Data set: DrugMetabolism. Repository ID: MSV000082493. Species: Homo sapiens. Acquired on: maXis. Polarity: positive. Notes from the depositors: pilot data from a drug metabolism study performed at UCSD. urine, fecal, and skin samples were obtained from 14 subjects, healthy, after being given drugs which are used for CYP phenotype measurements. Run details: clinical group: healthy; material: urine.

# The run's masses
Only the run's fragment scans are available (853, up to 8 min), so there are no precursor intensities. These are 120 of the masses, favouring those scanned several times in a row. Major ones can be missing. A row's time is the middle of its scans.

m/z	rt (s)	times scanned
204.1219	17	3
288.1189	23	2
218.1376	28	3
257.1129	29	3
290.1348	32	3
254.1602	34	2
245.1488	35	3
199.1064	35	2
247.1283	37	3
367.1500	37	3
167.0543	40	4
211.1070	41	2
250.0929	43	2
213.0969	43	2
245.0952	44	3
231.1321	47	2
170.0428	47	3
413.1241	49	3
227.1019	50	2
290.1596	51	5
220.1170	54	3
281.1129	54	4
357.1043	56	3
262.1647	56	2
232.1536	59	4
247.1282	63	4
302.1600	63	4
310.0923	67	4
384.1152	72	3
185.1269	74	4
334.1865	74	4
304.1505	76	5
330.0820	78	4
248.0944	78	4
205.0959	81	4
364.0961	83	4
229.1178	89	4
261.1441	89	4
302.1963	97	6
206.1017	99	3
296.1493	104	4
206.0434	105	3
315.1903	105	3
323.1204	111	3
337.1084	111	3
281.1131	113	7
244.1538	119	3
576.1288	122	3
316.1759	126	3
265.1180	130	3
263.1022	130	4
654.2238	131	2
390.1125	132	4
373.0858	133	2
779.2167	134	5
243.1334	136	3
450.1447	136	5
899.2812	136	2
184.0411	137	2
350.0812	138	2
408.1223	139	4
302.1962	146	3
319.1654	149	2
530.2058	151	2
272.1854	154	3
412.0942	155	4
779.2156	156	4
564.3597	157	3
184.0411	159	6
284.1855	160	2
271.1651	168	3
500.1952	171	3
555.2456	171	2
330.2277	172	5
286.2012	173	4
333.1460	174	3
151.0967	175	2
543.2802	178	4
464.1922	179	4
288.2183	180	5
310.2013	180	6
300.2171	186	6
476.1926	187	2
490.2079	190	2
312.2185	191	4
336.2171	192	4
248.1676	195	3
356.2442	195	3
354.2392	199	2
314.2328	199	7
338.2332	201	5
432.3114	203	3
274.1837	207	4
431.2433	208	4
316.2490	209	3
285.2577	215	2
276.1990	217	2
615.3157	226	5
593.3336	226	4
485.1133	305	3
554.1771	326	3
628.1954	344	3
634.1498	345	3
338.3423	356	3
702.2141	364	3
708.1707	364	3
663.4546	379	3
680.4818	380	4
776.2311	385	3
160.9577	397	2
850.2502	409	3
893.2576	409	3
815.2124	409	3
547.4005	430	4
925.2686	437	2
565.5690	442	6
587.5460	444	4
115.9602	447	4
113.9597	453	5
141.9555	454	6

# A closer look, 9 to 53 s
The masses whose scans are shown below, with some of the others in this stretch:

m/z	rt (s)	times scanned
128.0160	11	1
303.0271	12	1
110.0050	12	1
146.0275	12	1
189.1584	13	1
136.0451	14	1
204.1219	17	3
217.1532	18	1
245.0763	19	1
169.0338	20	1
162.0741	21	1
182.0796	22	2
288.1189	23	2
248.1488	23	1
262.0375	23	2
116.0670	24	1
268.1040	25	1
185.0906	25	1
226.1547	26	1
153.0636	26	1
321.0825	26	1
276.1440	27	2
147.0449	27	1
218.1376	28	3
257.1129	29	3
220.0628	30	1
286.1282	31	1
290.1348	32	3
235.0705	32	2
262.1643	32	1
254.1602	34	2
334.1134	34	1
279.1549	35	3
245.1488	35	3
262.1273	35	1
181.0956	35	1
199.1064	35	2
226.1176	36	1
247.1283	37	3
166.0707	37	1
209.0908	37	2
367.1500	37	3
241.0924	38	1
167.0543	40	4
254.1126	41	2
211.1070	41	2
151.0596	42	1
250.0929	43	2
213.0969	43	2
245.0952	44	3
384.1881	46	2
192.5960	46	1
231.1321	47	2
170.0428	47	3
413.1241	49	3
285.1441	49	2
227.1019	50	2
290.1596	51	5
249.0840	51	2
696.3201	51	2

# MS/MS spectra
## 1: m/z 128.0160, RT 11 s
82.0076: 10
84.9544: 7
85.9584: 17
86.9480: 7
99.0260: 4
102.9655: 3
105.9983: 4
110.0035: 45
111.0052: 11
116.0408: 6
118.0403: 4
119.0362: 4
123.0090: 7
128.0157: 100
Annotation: Ion formula C5H6NOS+; adduct and structure open. A better scan would help confirm this.

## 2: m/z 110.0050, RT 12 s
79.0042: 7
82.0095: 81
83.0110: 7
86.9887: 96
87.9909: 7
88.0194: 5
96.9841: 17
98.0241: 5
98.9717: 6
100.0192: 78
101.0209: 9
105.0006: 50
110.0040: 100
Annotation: Tentative composition C5H4NS+. This ion alone may not settle the call. Some main peaks are unassigned, so the spectrum may be mixed.

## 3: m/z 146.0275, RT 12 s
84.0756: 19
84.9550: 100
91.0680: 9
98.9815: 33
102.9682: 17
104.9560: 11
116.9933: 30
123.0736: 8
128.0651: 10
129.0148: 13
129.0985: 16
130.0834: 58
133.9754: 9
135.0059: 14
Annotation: Likely inorganic or metal-containing ion. A better scan would help confirm this.

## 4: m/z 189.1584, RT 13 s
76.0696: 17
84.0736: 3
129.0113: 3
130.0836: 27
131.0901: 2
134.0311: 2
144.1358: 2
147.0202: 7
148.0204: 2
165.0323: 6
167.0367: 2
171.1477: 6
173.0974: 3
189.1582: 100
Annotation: Ion formula C9H21N2O2+; adduct and structure open. A better scan would help confirm this.

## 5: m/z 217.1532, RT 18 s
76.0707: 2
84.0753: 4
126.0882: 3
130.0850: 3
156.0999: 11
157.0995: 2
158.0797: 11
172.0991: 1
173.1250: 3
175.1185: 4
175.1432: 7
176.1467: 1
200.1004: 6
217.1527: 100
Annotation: Tentative composition C10H21N2O3+. This spectrum alone may not be enough to confirm it.
Structure candidates for C10H20N2O3 [M+H]+, most likely first: 0.11 CC(=O)NC(CCCNC(C)C)C(=O)O (in silico) | 0.89 other
Peak formulas, by exact mass: 217.1527 C10H21N2O3+ (precursor) | 175.1432 C8H19N2O2+ | 158.0797 C7H12NO3+ | 156.0999 C8H14NO2+ | 130.0850 C6H12NO2+

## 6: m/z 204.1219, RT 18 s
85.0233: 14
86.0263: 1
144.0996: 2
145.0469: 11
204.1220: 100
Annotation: Ion formula C9H18NO4+; adduct and structure open.

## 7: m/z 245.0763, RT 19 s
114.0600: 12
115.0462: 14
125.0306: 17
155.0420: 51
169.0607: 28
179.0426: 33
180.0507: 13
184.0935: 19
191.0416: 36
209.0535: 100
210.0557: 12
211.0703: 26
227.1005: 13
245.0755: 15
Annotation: Tentatively Pseudouridine, O=c1[nH]cc(C2OC(CO)C(O)C2O)c(=O)[nH]1 (C9H12N2O6, [M+H]+).
Structure candidates for C9H12N2O6 [M+H]+, most likely first: 0.56 Pseudouridine, O=c1[nH]cc(C2OC(CO)C(O)C2O)c(=O)[nH]1 | 0.17 5-(3,4,5-trihydroxyoxan-2-yl)-1H-pyrimidine-2,4-dione, O=c1[nH]cc(C2OCC(O)C(O)C2O)c(=O)[nH]1 | 0.03 NC(=O)c1coc(C2OC(CO)C(O)C2O)n1 | 0.24 other
Peak formulas, by exact mass: 245.0755 C9H13N2O6+ (precursor) | 209.0535 C9H9N2O4+ | 180.0507 C5H10NO6+ | 179.0426 C8H7N2O3+ | 169.0607 C7H9N2O3+

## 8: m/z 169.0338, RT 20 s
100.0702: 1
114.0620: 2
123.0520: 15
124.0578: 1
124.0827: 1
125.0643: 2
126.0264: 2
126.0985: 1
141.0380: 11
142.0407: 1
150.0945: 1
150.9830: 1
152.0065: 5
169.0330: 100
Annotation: Tentative composition C5H5N4O3+.

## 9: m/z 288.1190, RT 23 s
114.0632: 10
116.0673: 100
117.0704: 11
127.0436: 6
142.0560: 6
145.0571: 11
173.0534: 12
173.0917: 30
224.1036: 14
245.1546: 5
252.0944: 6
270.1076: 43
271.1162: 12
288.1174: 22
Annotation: Tentative composition C11H18N3O6+. A better scan would help confirm this.

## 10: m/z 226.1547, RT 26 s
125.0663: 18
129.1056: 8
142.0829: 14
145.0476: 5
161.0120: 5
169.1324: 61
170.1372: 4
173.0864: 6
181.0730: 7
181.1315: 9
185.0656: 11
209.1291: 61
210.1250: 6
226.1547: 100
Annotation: Tentative composition C11H20N3O2+. This spectrum alone may not be enough to confirm it.
Structure candidates for C11H19N3O2 [M+H]+, most likely first: 0.25 NCCCCC1NC(=O)C2CCCN2C1=O | 0.75 other
Peak formulas, by exact mass: 226.1547 C11H20N3O2+ (precursor) | 210.1250 C10H16N3O2+ | 209.1291 C11H17N2O2+ | 181.1315 C10H17N2O+ | 169.1324 C9H17N2O+

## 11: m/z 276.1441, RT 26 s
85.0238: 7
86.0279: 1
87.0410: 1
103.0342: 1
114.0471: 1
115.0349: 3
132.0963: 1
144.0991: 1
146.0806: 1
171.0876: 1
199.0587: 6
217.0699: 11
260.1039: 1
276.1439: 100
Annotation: Tentative composition C12H22NO6+.
Peak formulas, by exact mass: 276.1439 C12H22NO6+ (precursor) | 217.0699 C9H13O6+ | 199.0587 C9H11O5+ | 146.0806 C6H12NO3+

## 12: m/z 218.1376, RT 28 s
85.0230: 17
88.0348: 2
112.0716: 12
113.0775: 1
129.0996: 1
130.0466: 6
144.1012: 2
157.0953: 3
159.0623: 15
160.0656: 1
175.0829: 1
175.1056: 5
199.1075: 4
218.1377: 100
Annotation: Tentative composition C10H20NO4+.

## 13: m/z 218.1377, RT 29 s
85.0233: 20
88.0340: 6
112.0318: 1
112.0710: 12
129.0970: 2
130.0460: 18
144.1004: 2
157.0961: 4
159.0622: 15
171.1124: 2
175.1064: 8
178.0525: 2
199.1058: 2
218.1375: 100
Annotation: Ion formula C10H20NO4+; adduct and structure open.

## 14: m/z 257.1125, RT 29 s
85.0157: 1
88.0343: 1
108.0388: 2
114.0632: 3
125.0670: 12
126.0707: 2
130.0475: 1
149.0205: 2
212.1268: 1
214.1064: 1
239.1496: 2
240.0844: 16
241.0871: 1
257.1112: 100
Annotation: Ion formula C11H17N2O5+; adduct and structure open. A better scan would help confirm this.

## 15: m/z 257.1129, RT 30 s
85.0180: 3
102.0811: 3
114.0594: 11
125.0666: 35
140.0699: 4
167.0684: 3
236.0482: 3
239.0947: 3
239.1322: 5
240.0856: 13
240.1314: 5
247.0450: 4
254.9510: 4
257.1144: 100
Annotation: Tentative composition C11H17N2O5+. A better scan would help confirm this.

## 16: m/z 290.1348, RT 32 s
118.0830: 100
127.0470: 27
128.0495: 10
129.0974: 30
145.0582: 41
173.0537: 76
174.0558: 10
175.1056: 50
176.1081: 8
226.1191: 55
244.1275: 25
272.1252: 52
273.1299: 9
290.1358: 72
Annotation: C11H20N3O6+; most likely C11H19N3O6 as [M+H]+. No structure assigned.
Structure candidates for C11H19N3O6 [M+H]+, most likely first: 0.49 Asp-Gly-Val, CC(C)C(NC(=O)CNC(=O)C(N)CC(=O)O)C(=O)O | 0.51 other
Peak formulas, by exact mass: 290.1358 C11H20N3O6+ (precursor) | 272.1252 C11H18N3O5+ | 244.1275 C10H18N3O4+ | 226.1191 C10H16N3O3+ | 175.1056 C7H15N2O3+ | 173.0537 C6H9N2O4+

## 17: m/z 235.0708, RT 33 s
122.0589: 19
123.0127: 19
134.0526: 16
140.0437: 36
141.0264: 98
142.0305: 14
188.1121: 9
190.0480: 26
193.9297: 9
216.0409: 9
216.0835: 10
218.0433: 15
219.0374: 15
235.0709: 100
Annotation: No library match. No confident formula. Losses from the precursor: NH3 to 218.0433, CH3NO to 190.0480.

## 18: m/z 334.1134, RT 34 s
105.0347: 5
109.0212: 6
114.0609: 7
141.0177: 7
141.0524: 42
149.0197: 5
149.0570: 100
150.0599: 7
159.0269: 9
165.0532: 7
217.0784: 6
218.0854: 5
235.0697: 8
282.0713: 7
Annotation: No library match. No confident formula.

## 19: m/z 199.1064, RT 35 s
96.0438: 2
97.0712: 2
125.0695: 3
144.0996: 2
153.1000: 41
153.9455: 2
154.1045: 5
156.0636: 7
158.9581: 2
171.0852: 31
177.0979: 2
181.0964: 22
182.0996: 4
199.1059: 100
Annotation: Tentative composition C9H15N2O3+.
Peak formulas, by exact mass: 199.1059 C9H15N2O3+ (precursor) | 181.0964 C9H13N2O2+ | 156.0636 C7H10NO3+ | 153.1000 C8H13N2O+ | 125.0695 C6H9N2O+

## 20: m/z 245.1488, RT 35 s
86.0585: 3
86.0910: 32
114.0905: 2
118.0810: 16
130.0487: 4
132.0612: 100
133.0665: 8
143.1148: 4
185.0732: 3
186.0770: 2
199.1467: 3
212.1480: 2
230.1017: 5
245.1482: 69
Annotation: Tentative composition C11H21N2O4+. Some main peaks are unassigned, so the spectrum may be mixed.

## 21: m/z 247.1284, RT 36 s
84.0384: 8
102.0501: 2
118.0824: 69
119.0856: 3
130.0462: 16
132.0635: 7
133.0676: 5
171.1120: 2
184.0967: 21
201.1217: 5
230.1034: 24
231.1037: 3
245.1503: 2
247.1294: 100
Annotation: C10H19N2O5+; most likely C10H18N2O5 as [M+H]+. No structure assigned.

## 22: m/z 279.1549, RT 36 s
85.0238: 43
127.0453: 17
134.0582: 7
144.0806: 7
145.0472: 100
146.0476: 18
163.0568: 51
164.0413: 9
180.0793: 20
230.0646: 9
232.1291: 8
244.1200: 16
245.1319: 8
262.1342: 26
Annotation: Tentative composition C11H23N2O6+.

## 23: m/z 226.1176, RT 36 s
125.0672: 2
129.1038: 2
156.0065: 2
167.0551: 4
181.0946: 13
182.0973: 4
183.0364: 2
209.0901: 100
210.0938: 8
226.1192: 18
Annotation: Tentatively Kynurenine, Nc1ccccc1C(=O)CC(N)C(=O)O (C10H12N2O3, [M+NH4]+). This ion alone may not settle the call.
Peak formulas, by exact mass: 226.1192 C10H16N3O3+ (precursor) | 209.0901 C10H13N2O3+ | 181.0946 C9H13N2O2+

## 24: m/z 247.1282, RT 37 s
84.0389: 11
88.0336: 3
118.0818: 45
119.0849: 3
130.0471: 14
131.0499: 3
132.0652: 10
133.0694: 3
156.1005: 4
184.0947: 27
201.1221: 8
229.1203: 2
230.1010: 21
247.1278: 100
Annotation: C10H19N2O5+; most likely C10H18N2O5 as [M+H]+. No structure assigned.

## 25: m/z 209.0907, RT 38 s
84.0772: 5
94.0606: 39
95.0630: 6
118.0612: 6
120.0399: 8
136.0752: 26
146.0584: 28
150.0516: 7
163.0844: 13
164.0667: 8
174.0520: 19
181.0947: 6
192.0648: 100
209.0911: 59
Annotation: Elutes with scan 23, and the two masses fit one molecule, C10H12N2O3, as [M+NH4]+ there and [M+H]+ here. Neutral formula C10H12N2O3 ([M+H]+); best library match Kynurenine, SMILES Nc1ccccc1C(=O)CC(N)C(=O)O.
Peak formulas, by exact mass: 209.0911 C10H13N2O3+ (precursor) | 192.0648 C10H10NO3+ | 163.0844 C9H11N2O+ | 146.0584 C9H8NO+ | 136.0752 C8H10NO+ (piece *CC(=O)c1ccccc1N)

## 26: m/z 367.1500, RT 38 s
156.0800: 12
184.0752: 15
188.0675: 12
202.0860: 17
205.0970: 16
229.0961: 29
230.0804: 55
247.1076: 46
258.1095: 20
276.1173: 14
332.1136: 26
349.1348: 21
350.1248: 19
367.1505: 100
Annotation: Likely 1-beta-D-Glucopyranosyl-L-tryptophan, NC(Cc1cn(C2OC(CO)C(O)C(O)C2O)c2ccccc12)C(=O)O or a close isomer (C17H22N2O7, [M+H]+).
Peak formulas, by exact mass: 367.1505 C17H23N2O7+ (precursor) | 350.1248 C17H20NO7+ | 349.1348 C17H21N2O6+ | 332.1136 C17H18NO6+ | 258.1095 C15H16NO3+ | 247.1076 C13H15N2O3+ | 230.0804 C13H12NO3+ | 229.0961 C13H13N2O2+ | 205.0970 C11H13N2O2+ | 202.0860 C12H12NO2+ | 184.0752 C12H10NO+ | 156.0800 C11H10N+

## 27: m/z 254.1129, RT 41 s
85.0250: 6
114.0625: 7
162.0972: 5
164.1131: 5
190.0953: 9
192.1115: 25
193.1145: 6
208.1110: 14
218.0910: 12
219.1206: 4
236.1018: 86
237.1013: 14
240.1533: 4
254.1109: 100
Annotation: C11H16N3O4+; most likely C11H15N3O4 as [M+H]+. No structure assigned.
Peak formulas, by exact mass: 254.1109 C11H16N3O4+ (precursor) | 236.1018 C11H14N3O3+ | 218.0910 C11H12N3O2+ | 192.1115 C10H14N3O+ | 190.0953 C10H12N3O+

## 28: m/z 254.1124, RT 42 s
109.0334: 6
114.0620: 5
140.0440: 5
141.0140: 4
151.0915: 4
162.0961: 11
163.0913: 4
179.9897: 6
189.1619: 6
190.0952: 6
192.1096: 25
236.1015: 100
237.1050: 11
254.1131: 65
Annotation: C11H16N3O4+; most likely C11H15N3O4 as [M+H]+. No structure assigned. A better scan would help confirm this.
Peak formulas, by exact mass: 254.1131 C11H16N3O4+ (precursor) | 236.1015 C11H14N3O3+ | 190.0952 C10H12N3O+ | 140.0440 C5H6N3O2+

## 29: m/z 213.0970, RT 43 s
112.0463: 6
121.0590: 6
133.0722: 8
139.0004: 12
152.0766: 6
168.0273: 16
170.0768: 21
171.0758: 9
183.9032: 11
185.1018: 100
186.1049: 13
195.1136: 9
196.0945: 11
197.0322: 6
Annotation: Tentatively CN(C=O)c1c(N)n(C)c(=O)n(C)c1=O (C8H12N4O3, [M+H]+). A better scan would help confirm this.
Structure candidates for C8H12N4O3 [M+H]+, most likely first: 0.67 CN(C=O)c1c(N)n(C)c(=O)n(C)c1=O | 0.33 other
Peak formulas, by exact mass: 185.1018 C7H13N4O2+ | 171.0758 C7H11N2O3+ | 121.0590 C3H9N2O3+

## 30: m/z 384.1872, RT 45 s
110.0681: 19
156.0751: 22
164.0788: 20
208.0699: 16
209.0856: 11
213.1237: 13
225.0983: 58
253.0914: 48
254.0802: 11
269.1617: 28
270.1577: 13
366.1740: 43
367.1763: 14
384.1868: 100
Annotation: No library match. No confident formula. Losses from the precursor: H2O to 366.1740.

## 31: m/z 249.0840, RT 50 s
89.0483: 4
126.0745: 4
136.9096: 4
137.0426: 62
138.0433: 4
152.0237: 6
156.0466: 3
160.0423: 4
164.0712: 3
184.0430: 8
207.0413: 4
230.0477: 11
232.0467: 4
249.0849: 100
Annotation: [M+Na]+ of C10H14N2O4; a weak lead is PyroGlu-Pro, O=C1CCC(C(=O)N2CCCC2C(=O)O)N1 or something close to it. This ion alone may not settle the call.
Peak formulas, by exact mass: 249.0849 C10H14N2NaO4+ (precursor) | 164.0712 C9H10NO2+

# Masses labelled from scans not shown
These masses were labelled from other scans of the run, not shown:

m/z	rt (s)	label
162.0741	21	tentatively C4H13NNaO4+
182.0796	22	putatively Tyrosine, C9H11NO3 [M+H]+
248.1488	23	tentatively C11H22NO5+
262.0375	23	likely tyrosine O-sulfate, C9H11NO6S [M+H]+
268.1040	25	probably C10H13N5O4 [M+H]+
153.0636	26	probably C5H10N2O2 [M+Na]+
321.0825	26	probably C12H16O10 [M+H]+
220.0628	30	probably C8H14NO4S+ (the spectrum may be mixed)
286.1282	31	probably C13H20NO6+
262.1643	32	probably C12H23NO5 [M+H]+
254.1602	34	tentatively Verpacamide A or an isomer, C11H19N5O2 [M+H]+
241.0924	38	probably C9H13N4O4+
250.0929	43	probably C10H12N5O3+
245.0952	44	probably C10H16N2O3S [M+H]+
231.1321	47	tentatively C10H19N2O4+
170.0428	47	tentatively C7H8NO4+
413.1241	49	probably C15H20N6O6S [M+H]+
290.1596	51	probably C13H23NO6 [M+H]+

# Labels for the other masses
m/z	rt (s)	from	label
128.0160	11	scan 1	probably C5H6NOS+
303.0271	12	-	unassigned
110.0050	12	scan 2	tentatively C5H4NS+ (the spectrum may be mixed)
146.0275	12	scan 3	probably an inorganic or metal-containing ion
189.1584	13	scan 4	probably C9H21N2O2+
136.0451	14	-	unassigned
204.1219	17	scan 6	probably C9H18NO4+
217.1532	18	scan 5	tentatively C10H21N2O3+
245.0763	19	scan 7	tentatively Pseudouridine, C9H12N2O6 [M+H]+
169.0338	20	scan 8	tentatively C5H5N4O3+
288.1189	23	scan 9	tentatively C11H18N3O6+
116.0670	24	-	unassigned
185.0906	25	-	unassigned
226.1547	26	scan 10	tentatively C11H20N3O2+
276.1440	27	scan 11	tentatively C12H22NO6+
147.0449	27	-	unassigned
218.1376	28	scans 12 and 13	tentatively C10H20NO4+
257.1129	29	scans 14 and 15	probably C11H17N2O5+
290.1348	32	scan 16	probably C11H19N3O6 [M+H]+
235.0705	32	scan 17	unassigned
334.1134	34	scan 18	unassigned
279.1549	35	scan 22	tentatively C11H23N2O6+
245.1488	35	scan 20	tentatively C11H21N2O4+ (the spectrum may be mixed)
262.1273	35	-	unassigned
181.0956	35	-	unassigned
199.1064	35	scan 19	tentatively C9H15N2O3+
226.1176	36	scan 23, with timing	probably [M+NH4]+ of the molecule that gives 209.0908 (putatively Kynurenine)
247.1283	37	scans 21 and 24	probably C10H18N2O5 [M+H]+
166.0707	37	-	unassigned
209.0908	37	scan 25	putatively Kynurenine, C10H12N2O3 [M+H]+
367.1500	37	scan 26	likely 1-beta-D-Glucopyranosyl-L-tryptophan or an isomer, C17H22N2O7 [M+H]+
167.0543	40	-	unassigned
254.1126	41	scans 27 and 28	probably C11H15N3O4 [M+H]+
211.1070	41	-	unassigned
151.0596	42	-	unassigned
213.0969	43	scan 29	tentatively CN(C=O)c1c(N)n(C)c(=O)n(C)c1=O, C8H12N4O3 [M+H]+
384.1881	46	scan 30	unassigned
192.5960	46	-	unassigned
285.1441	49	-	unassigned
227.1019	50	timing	probably [M+H]+ of the molecule that gives 249.0840 (tentatively PyroGlu-Pro or an isomer)
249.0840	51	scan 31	tentatively PyroGlu-Pro or an isomer, C10H14N2O4 [M+Na]+
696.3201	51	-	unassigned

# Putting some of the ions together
- At 37 s, 2 masses probably come from one molecule, putatively Kynurenine (C10H12N2O3): 209.0908 [M+H]+ and 226.1176 [M+NH4]+.
- At 51 s, 2 masses probably come from one molecule, tentatively PyroGlu-Pro or an isomer (C10H14N2O4): 249.0840 [M+Na]+ and 227.1019 [M+H]+.